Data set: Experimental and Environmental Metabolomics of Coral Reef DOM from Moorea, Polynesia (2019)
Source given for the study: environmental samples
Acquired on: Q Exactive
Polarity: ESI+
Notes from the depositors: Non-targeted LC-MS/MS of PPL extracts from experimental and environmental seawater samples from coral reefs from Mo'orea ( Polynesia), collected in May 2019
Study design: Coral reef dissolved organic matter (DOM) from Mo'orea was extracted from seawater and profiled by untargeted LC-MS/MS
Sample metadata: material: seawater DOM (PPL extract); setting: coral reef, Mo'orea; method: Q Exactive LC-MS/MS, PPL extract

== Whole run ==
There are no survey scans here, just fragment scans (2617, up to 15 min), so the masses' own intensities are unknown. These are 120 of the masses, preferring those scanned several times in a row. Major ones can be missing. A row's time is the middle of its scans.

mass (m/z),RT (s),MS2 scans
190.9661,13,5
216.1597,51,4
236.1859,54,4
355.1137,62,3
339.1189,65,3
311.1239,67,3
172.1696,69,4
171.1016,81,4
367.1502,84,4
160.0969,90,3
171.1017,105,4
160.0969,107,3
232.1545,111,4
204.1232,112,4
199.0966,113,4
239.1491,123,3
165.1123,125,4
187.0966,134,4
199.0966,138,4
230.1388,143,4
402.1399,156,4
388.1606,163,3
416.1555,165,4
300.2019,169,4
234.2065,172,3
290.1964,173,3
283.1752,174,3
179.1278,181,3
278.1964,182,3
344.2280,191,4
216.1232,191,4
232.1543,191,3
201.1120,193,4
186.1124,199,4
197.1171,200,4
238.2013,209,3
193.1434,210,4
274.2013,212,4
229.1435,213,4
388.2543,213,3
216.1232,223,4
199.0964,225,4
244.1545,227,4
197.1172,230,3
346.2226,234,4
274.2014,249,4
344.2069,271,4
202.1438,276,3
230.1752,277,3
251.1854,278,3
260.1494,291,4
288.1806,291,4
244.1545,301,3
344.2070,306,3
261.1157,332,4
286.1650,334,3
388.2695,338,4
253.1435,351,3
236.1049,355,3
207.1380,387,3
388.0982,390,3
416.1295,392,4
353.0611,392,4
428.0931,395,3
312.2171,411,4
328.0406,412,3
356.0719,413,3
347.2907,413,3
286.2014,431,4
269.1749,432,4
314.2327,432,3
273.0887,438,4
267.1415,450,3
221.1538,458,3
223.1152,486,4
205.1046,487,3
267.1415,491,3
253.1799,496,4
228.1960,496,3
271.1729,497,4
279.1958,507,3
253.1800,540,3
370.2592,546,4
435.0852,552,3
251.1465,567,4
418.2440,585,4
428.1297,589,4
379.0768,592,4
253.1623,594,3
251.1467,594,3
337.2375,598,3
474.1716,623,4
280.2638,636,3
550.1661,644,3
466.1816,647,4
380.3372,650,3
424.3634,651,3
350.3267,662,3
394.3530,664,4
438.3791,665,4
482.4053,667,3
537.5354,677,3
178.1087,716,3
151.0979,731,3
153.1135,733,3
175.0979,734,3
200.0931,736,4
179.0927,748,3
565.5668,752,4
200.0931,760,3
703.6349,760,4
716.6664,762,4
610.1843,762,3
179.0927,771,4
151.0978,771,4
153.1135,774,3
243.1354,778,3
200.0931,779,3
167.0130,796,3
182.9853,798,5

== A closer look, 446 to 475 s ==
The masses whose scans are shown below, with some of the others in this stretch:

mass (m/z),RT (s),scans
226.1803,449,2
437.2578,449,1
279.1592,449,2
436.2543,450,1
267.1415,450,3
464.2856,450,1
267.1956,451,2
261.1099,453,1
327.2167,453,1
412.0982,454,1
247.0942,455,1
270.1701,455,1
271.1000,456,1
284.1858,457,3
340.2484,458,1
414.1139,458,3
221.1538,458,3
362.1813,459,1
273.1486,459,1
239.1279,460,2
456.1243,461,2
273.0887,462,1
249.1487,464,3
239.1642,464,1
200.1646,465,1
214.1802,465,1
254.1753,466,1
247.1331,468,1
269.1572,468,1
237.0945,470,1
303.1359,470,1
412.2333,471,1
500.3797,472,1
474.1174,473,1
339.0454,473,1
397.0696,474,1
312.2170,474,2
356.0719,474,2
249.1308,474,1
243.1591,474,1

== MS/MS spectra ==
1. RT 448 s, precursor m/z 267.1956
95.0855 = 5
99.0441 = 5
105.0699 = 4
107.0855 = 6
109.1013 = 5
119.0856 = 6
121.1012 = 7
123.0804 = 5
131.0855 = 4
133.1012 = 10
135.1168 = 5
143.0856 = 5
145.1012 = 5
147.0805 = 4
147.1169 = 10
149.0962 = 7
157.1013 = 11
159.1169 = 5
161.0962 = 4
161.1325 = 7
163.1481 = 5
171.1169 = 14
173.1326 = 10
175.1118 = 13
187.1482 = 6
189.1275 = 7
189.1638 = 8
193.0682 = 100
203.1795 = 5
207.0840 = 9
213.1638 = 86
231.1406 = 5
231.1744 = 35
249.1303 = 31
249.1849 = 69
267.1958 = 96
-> Ion C16H27O3+, likely [M+H]+ of C16H26O3; structure open. (p = 0.89).
Fragment ions:
- m/z 267.1958 C16H27O3+ precursor
- m/z 249.1849 C16H25O2+ (loss of H2O)
- m/z 231.1744 C16H23O+ (loss of 2 H2O)
- m/z 213.1638 C16H21+ (loss of 3 H2O)
- m/z 203.1795 C15H23+ (loss of CH2O2 + H2O)
- m/z 189.1638 C14H21+ (loss of C2H6O3)
- m/z 189.1275 C13H17O+
- m/z 187.1482 C14H19+
- m/z 173.1326 C13H17+
- m/z 171.1169 C13H15+
- m/z 163.1481 C12H19+ (loss of C4H8O3)
- m/z 161.1325 C12H17+ (loss of C4H10O3)
- m/z 147.1169 C11H15+ (loss of C5H12O3)
- m/z 145.1012 C11H13+
- m/z 143.0856 C11H11+
- m/z 135.1168 C10H15+ (loss of C6H12O3)
- m/z 131.0855 C10H11+
- m/z 119.0856 C9H11+ (loss of C7H16O3)
- m/z 109.1013 C8H13+ (loss of C8H14O3)
- m/z 107.0855 C8H11+ (loss of C8H16O3)
- m/z 99.0441 C5H7O2+ (loss of C11H20O)
- m/z 95.0855 C7H11+ (loss of C9H16O3)

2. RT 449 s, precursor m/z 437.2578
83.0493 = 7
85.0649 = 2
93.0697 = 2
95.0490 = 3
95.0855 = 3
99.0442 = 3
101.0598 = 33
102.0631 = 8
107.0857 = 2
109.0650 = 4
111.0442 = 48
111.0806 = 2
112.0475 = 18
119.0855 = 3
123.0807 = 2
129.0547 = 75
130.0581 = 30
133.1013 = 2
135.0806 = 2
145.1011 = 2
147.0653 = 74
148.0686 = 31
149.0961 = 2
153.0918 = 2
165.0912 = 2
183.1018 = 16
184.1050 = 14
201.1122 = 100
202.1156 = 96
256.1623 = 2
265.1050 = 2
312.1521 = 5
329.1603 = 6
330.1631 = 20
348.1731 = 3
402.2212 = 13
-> Likely (AA-BD)2 linear, O=C(O)CCCCC(=O)OCCCCOC(=O)CCCCC(=O)OCCCCO (C20H34O9, [M+NH4]+). The selected precursor is its M+1 isotope peak. (p = 0.75)

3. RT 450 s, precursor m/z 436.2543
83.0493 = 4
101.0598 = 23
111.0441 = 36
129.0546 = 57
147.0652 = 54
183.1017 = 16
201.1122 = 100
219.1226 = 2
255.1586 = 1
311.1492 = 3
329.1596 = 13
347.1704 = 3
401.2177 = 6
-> Tentatively (AA-BD)2 linear, O=C(O)CCCCC(=O)OCCCCOC(=O)CCCCC(=O)OCCCCO (C20H34O9, [M+NH4]+). (p = 0.63). Likely class: Hydroxy acids and derivatives.
Fragment ions:
- m/z 401.2177 C20H33O8+ (loss of H2O + NH3)
- m/z 201.1122 C10H17O4+
- m/z 183.1017 C10H15O3+
- m/z 147.0652 C6H11O4+
- m/z 129.0546 C6H9O3+
- m/z 111.0441 C6H7O2+
- m/z 101.0598 C5H9O2+
- m/z 83.0493 C5H7O+
Candidates for C20H34O9 [M+NH4]+, with the chance of each:
- (AA-BD)2 linear, O=C(O)CCCCC(=O)OCCCCOC(=O)CCCCC(=O)OCCCCO 63%
- something else 37%

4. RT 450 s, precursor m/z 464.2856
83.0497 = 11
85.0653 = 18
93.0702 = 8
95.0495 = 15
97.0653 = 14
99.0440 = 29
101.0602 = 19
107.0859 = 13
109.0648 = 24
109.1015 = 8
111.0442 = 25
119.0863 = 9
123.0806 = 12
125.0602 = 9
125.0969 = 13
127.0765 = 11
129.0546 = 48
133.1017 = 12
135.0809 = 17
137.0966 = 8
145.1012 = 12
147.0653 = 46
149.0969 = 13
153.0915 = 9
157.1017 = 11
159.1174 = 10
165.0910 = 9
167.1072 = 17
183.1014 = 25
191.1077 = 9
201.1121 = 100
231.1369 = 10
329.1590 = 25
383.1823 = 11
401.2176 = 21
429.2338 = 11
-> Ion C22H42NO9+, likely [M+NH4]+ of C22H38O9; structure open. (p = 0.83).
Fragment ions:
- m/z 401.2176 C20H33O8+
- m/z 201.1121 C10H17O4+
- m/z 191.1077 C12H15O2+
- m/z 183.1014 C10H15O3+
- m/z 167.1072 C10H15O2+
- m/z 165.0910 C10H13O2+
- m/z 159.1174 C12H15+
- m/z 157.1017 C12H13+
- m/z 153.0915 C9H13O2+
- m/z 147.0653 C6H11O4+
- m/z 145.1012 C11H13+
- m/z 137.0966 C9H13O+
- m/z 135.0809 C9H11O+
- m/z 129.0546 C6H9O3+
- m/z 125.0969 C8H13O+
- m/z 125.0602 C7H9O2+
- m/z 119.0863 C9H11+
- m/z 111.0442 C6H7O2+
- m/z 109.1015 C8H13+
- m/z 109.0648 C7H9O+
- m/z 107.0859 C8H11+
- m/z 101.0602 C5H9O2+
- m/z 99.0440 C5H7O2+
- m/z 97.0653 C6H9O+
- m/z 95.0495 C6H7O+
- m/z 93.0702 C7H9+
- m/z 85.0653 C5H9O+
- m/z 83.0497 C5H7O+

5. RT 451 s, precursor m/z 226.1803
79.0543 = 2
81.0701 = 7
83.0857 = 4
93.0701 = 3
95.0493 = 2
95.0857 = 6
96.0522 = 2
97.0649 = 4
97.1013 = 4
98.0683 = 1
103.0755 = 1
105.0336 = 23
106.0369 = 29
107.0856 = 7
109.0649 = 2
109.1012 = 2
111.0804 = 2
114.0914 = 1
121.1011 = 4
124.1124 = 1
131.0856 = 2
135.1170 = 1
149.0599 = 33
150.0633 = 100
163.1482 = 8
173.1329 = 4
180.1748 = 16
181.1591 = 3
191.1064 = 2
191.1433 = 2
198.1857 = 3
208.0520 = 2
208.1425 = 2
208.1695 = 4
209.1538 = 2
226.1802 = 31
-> Composition C13H24NO2+; not identified further. A better scan would help confirm this. Much of the strong signal is not assigned to this ion.

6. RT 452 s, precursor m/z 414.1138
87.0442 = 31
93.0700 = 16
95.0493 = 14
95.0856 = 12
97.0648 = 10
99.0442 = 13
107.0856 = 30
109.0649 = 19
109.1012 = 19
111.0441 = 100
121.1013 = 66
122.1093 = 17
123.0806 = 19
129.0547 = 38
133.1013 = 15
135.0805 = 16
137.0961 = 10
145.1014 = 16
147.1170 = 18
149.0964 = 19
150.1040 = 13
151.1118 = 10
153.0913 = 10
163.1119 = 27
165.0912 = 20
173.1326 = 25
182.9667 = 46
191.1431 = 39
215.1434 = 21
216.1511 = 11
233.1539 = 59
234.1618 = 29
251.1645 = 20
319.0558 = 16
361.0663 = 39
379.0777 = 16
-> Losses from the precursor: H2O + NH3 to 379.0777. Small ions: 173.1326 C13H17+, 165.0912 C10H13O2+, 163.1119 C11H15O+, 153.0913 C9H13O2+, 151.1118 C10H15O+, 147.1170 C11H15+, 145.1014 C11H13+, 137.0961 C9H13O+, 135.0805 C9H11O+, 129.0547 C6H9O3+, 111.0441 C6H7O2+, 109.1012 C8H13+, 109.0649 C7H9O+, 107.0856 C8H11+, 99.0442 C5H7O2+, 97.0648 C6H9O+, 95.0856 C7H11+, 95.0493 C6H7O+, 93.0700 C7H9+, 87.0442 C4H7O2+. Formula candidates: C19H25ClNO5S+ 0.12. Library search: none.

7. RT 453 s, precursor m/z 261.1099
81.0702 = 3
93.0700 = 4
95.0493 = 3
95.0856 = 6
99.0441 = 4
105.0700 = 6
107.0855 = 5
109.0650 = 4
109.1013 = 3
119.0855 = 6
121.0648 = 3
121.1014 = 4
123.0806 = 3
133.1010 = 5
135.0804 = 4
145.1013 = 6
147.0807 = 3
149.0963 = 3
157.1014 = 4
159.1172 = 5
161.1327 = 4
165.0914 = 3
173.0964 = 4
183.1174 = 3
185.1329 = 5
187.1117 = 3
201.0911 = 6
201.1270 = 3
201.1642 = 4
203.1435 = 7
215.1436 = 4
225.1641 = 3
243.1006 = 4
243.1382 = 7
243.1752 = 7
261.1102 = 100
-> Ion C13H18NaO4+, likely [M+Na]+ of C13H18O4; structure open. A better scan would help confirm this. (p = 0.83).
Fragment ions:
- m/z 261.1102 C13H18NaO4+ precursor
- m/z 201.0911 C13H13O2+
- m/z 187.1117 C13H15O+
- m/z 173.0964 C12H13O+
- m/z 165.0914 C10H13O2+ (loss of C3H5NaO2)
- m/z 159.1172 C12H15+ (loss of CH3NaO4)
- m/z 157.1014 C12H13+
- m/z 147.0807 C10H11O+ (loss of C3H7NaO3)
- m/z 145.1013 C11H13+ (loss of C2H5NaO4)
- m/z 135.0804 C9H11O+ (loss of C4H7NaO3)
- m/z 121.0648 C8H9O+ (loss of C5H9NaO3)
- m/z 119.0855 C9H11+ (loss of C4H7NaO4)
- m/z 109.1013 C8H13+ (loss of C5H5NaO4)
- m/z 109.0650 C7H9O+ (loss of C6H9NaO3)
- m/z 107.0855 C8H11+ (loss of C5H7NaO4)
- m/z 105.0700 C8H9+ (loss of C5H9NaO4)
- m/z 99.0441 C5H7O2+ (loss of C8H11NaO2)
- m/z 95.0856 C7H11+ (loss of C6H7NaO4)
- m/z 95.0493 C6H7O+ (loss of C7H11NaO3)
- m/z 93.0700 C7H9+ (loss of C6H9NaO4)
- m/z 81.0702 C6H9+ (loss of C7H9NaO4)

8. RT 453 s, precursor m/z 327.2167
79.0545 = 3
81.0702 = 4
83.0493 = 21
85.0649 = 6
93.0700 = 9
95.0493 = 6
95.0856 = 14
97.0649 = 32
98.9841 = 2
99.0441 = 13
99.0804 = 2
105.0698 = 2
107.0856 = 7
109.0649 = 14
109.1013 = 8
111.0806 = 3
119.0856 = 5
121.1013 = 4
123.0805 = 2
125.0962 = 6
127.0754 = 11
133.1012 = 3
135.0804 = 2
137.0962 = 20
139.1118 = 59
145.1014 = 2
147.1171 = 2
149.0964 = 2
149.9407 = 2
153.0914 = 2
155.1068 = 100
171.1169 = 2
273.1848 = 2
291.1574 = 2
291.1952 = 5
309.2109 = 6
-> Ion C18H31O5+, likely [M+H]+ of C18H30O5; structure open. (p = 0.86).
Fragment ions:
- m/z 291.1952 C18H27O3+ (loss of 2 H2O)
- m/z 155.1068 C9H15O2+ (loss of C9H16O3)
- m/z 139.1118 C9H15O+ (loss of C9H16O4)
- m/z 137.0962 C9H13O+ (loss of C9H18O4)
- m/z 127.0754 C7H11O2+
- m/z 125.0962 C8H13O+
- m/z 119.0856 C9H11+
- m/z 109.1013 C8H13+
- m/z 109.0649 C7H9O+
- m/z 107.0856 C8H11+
- m/z 99.0441 C5H7O2+
- m/z 97.0649 C6H9O+
- m/z 95.0856 C7H11+
- m/z 95.0493 C6H7O+
- m/z 93.0700 C7H9+
- m/z 85.0649 C5H9O+
- m/z 83.0493 C5H7O+

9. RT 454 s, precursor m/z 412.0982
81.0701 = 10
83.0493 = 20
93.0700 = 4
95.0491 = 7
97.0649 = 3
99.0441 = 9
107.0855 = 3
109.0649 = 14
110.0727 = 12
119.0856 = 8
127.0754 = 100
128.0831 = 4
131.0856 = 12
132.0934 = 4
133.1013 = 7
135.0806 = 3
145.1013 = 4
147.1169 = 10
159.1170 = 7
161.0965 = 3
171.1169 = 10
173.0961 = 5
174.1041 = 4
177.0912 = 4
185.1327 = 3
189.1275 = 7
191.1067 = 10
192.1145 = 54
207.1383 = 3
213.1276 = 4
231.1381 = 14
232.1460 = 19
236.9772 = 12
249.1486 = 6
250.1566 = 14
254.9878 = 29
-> Small ions: 171.1169 C13H15+, 159.1170 C12H15+, 147.1169 C11H15+, 131.0856 C10H11+, 127.0754 C7H11O2+, 119.0856 C9H11+, 109.0649 C7H9O+, 99.0441 C5H7O2+, 95.0491 C6H7O+, 83.0493 C5H7O+, 81.0701 C6H9+. Formula candidates: C12H24NNaO11P+ 0.15; C19H23ClNO5S+ 0.10. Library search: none.

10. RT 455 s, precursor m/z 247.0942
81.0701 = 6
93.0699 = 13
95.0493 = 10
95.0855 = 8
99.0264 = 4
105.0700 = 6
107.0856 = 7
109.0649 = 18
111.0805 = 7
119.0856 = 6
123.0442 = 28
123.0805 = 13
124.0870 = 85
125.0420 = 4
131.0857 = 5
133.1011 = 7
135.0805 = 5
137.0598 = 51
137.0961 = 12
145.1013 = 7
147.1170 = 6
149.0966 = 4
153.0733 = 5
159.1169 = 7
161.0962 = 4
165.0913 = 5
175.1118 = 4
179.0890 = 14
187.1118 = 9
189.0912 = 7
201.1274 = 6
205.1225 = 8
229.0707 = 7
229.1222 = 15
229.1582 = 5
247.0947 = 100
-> Ion C12H16NaO4+, likely [M+Na]+ of C12H16O4; structure open. A better scan would help confirm this. (p = 0.81).
Fragment ions:
- m/z 247.0947 C12H16NaO4+ precursor
- m/z 189.0912 C12H13O2+
- m/z 165.0913 C10H13O2+ (loss of C2H3NaO2)
- m/z 161.0962 C11H13O+ (loss of CH3NaO3)
- m/z 145.1013 C11H13+ (loss of CH3NaO4)
- m/z 137.0961 C9H13O+ (loss of C3H3NaO3)
- m/z 137.0598 C8H9O2+ (loss of C4H7NaO2)
- m/z 135.0805 C9H11O+ (loss of C3H5NaO3)
- m/z 131.0857 C10H11+ (loss of C2H5NaO4)
- m/z 123.0442 C7H7O2+ (loss of C5H9NaO2)
- m/z 119.0856 C9H11+ (loss of C3H5NaO4)
- m/z 111.0805 C7H11O+ (loss of C5H5NaO3)
- m/z 109.0649 C7H9O+ (loss of C5H7NaO3)
- m/z 107.0856 C8H11+ (loss of C4H5NaO4)
- m/z 105.0700 C8H9+ (loss of C4H7NaO4)
- m/z 95.0855 C7H11+ (loss of C5H5NaO4)
- m/z 95.0493 C6H7O+ (loss of C6H9NaO3)
- m/z 93.0699 C7H9+ (loss of C5H7NaO4)
- m/z 81.0701 C6H9+ (loss of C6H7NaO4)

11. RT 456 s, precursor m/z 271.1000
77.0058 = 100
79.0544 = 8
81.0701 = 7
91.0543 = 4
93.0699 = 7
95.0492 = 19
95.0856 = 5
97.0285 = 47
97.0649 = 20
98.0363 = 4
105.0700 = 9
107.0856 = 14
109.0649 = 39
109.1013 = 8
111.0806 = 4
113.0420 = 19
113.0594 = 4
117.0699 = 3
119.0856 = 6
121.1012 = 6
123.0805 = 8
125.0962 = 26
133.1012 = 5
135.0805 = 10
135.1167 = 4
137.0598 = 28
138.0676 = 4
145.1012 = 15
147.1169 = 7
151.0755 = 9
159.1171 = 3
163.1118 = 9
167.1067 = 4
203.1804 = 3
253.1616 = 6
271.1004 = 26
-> Formula candidates: C13H19O4S+ 0.87. The first would be C13H18O4S as [M+H]+. Under C13H19O4S+: peaks explained: 163.1118 C11H15O+, 151.0755 C9H11O2+, 147.1169 C11H15+, 145.1012 C11H13+, 137.0598 C8H9O2+, 135.0805 C9H11O+, 125.0962 C8H13O+, 119.0856 C9H11+, 113.0594 C6H9O2+, 113.0420 C6H9S+, 109.1013 C8H13+, 109.0649 C7H9O+, 107.0856 C8H11+, 105.0700 C8H9+, 97.0649 C6H9O+, 97.0285 C5H5O2+, 95.0856 C7H11+, 95.0492 C6H7O+, 93.0699 C7H9+, 81.0701 C6H9+, 79.0544 C6H7+, 77.0058 C2H5OS+. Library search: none.

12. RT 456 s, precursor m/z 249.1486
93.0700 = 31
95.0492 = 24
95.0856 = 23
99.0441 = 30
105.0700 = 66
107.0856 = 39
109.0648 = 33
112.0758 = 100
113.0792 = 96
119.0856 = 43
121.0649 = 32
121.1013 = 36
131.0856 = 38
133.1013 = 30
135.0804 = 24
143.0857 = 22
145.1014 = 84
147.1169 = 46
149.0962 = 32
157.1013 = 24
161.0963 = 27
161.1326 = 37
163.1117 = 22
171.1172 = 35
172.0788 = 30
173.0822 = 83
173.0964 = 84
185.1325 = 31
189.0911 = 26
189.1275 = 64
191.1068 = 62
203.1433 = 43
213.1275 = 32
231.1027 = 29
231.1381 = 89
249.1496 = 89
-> Ion C15H21O3+, likely [M+H]+ of C15H20O3; structure open. (p = 0.85).
Fragment ions:
- m/z 249.1496 C15H21O3+ precursor
- m/z 231.1381 C15H19O2+ (loss of H2O)
- m/z 213.1275 C15H17O+ (loss of 2 H2O)
- m/z 203.1433 C14H19O+ (loss of CH2O2)
- m/z 191.1068 C12H15O2+ (loss of C3H6O)
- m/z 189.1275 C13H17O+ (loss of C2H4O2)
- m/z 189.0911 C12H13O2+ (loss of C3H8O)
- m/z 185.1325 C14H17+ (loss of CH2O2 + H2O)
- m/z 173.0964 C12H13O+ (loss of C3H8O2)
- m/z 171.1172 C13H15+ (loss of C2H6O3)
- m/z 163.1117 C11H15O+ (loss of C4H6O2)
- m/z 161.1326 C12H17+ (loss of C3H4O3)
- m/z 161.0963 C11H13O+ (loss of C4H8O2)
- m/z 157.1013 C12H13+ (loss of C3H8O3)
- m/z 147.1169 C11H15+ (loss of C4H6O3)
- m/z 145.1014 C11H13+ (loss of C4H8O3)
- m/z 143.0857 C11H11+ (loss of C4H10O3)
- m/z 135.0804 C9H11O+ (loss of C6H10O2)
- m/z 131.0856 C10H11+ (loss of C5H10O3)
- m/z 121.0649 C8H9O+ (loss of C7H12O2)
- m/z 119.0856 C9H11+ (loss of C6H10O3)
- m/z 109.0648 C7H9O+ (loss of C8H12O2)
- m/z 107.0856 C8H11+ (loss of C7H10O3)
- m/z 105.0700 C8H9+ (loss of C7H12O3)
- m/z 99.0441 C5H7O2+ (loss of C10H14O)
- m/z 95.0856 C7H11+ (loss of C8H10O3)
- m/z 95.0492 C6H7O+ (loss of C9H14O2)
- m/z 93.0700 C7H9+ (loss of C8H12O3)

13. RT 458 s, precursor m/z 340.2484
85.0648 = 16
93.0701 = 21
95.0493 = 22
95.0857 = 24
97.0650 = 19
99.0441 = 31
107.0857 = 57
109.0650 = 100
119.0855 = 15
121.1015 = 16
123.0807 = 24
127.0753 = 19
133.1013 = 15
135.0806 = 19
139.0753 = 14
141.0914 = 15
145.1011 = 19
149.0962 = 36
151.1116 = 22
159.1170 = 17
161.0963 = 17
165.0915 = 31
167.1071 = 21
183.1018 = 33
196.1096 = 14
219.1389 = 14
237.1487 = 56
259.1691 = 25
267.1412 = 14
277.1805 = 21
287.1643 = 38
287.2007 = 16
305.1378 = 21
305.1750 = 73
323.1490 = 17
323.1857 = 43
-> Ion C19H34NO4+, likely [M+NH4]+ of C19H30O4; structure open. (p = 0.88).
Fragment ions:
- m/z 287.2007 C19H27O2+ (loss of 2 H2O + NH3)
- m/z 277.1805 C17H25O3+
- m/z 259.1691 C17H23O2+
- m/z 237.1487 C14H21O3+ (loss of C5H13NO)
- m/z 196.1096 C11H16O3+•
- m/z 183.1018 C10H15O3+ (loss of C9H19NO)
- m/z 167.1071 C10H15O2+ (loss of C9H19NO2)
- m/z 165.0915 C10H13O2+ (loss of C9H21NO2)
- m/z 161.0963 C11H13O+
- m/z 159.1170 C12H15+
- m/z 151.1116 C10H15O+ (loss of C9H19NO3)
- m/z 145.1011 C11H13+
- m/z 141.0914 C8H13O2+ (loss of C11H21NO2)
- m/z 139.0753 C8H11O2+
- m/z 135.0806 C9H11O+
- m/z 127.0753 C7H11O2+
- m/z 119.0855 C9H11+
- m/z 109.0650 C7H9O+
- m/z 107.0857 C8H11+
- m/z 99.0441 C5H7O2+
- m/z 97.0650 C6H9O+
- m/z 95.0857 C7H11+
- m/z 95.0493 C6H7O+
- m/z 93.0701 C7H9+
- m/z 85.0648 C5H9O+

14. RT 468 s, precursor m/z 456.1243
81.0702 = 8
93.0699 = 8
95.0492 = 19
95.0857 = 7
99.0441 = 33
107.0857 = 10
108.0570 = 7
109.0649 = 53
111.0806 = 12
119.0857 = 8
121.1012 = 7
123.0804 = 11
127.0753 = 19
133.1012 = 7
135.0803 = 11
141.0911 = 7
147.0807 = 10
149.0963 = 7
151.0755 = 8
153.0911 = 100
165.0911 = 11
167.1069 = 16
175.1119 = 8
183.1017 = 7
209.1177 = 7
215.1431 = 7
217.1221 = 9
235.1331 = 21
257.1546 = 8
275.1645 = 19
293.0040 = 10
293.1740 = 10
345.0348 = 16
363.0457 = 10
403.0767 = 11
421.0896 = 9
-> Small ions: 167.1069 C10H15O2+, 165.0911 C10H13O2+, 153.0911 C9H13O2+, 151.0755 C9H11O2+, 141.0911 C8H13O2+, 135.0803 C9H11O+, 127.0753 C7H11O2+, 119.0857 C9H11+, 111.0806 C7H11O+, 109.0649 C7H9O+, 107.0857 C8H11+, 99.0441 C5H7O2+, 95.0857 C7H11+, 95.0492 C6H7O+, 93.0699 C7H9+, 81.0702 C6H9+. Formula candidates: C27H19FNO5+ 0.15; C18H22N3O11+ 0.10. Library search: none.

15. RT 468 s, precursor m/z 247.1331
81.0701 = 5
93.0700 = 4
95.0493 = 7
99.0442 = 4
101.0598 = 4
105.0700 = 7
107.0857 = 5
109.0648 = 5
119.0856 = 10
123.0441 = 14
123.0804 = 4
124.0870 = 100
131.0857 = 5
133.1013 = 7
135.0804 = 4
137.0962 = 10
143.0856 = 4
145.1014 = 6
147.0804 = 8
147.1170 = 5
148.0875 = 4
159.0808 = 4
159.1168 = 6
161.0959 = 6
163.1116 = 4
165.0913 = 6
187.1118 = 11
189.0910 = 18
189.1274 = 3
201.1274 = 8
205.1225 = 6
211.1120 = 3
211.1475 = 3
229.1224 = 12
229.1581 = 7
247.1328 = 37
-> Composition C15H19O3+; not identified further.

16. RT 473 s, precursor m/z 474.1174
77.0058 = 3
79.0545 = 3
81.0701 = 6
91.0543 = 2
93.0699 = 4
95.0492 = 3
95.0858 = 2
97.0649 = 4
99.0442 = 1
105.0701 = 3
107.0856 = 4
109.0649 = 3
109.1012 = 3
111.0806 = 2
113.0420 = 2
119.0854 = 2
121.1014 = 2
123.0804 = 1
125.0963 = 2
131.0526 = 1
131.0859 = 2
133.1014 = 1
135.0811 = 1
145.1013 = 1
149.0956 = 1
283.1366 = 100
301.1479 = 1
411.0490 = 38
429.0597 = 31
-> Losses from the precursor: C2H7N to 429.0597. Small ions: 81.0701 C6H9+. Formula candidates: C18H24N3O10S+ 0.45; C26H20NO8+ 0.09. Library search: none.

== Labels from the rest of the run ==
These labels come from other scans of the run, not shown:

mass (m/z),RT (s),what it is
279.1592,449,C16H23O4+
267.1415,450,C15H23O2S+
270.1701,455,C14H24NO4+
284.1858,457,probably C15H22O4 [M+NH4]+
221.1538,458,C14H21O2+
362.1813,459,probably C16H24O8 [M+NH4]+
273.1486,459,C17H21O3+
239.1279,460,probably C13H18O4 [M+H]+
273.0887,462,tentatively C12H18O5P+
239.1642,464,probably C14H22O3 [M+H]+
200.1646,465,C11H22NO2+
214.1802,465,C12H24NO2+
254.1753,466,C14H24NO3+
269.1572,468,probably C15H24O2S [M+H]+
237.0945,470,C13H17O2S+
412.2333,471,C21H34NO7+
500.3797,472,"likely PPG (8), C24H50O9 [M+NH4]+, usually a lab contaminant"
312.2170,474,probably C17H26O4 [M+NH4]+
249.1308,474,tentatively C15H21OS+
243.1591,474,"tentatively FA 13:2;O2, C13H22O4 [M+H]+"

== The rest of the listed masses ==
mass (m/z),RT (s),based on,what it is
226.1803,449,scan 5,probably C13H24NO2+ (the spectrum may be mixed)
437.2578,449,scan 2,perhaps an isotope peak of C20H38NO9+
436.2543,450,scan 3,"tentatively (AA-BD)2 linear, C20H34O9 [M+NH4]+, usually a lab contaminant"
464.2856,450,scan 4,probably C22H38O9 [M+NH4]+
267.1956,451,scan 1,probably C16H26O3 [M+H]+
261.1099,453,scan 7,probably C13H18O4 [M+Na]+
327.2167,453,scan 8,probably C18H30O5 [M+H]+
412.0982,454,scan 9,no label
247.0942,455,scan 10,probably C12H16O4 [M+Na]+
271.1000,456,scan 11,no label
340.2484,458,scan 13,probably C19H30O4 [M+NH4]+
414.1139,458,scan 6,no label
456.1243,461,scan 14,no label
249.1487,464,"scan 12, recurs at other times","probably C15H20O3 [M+H]+ (perhaps background, or a peak's tail)"
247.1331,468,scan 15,probably C15H19O3+
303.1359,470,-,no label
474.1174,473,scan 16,no label
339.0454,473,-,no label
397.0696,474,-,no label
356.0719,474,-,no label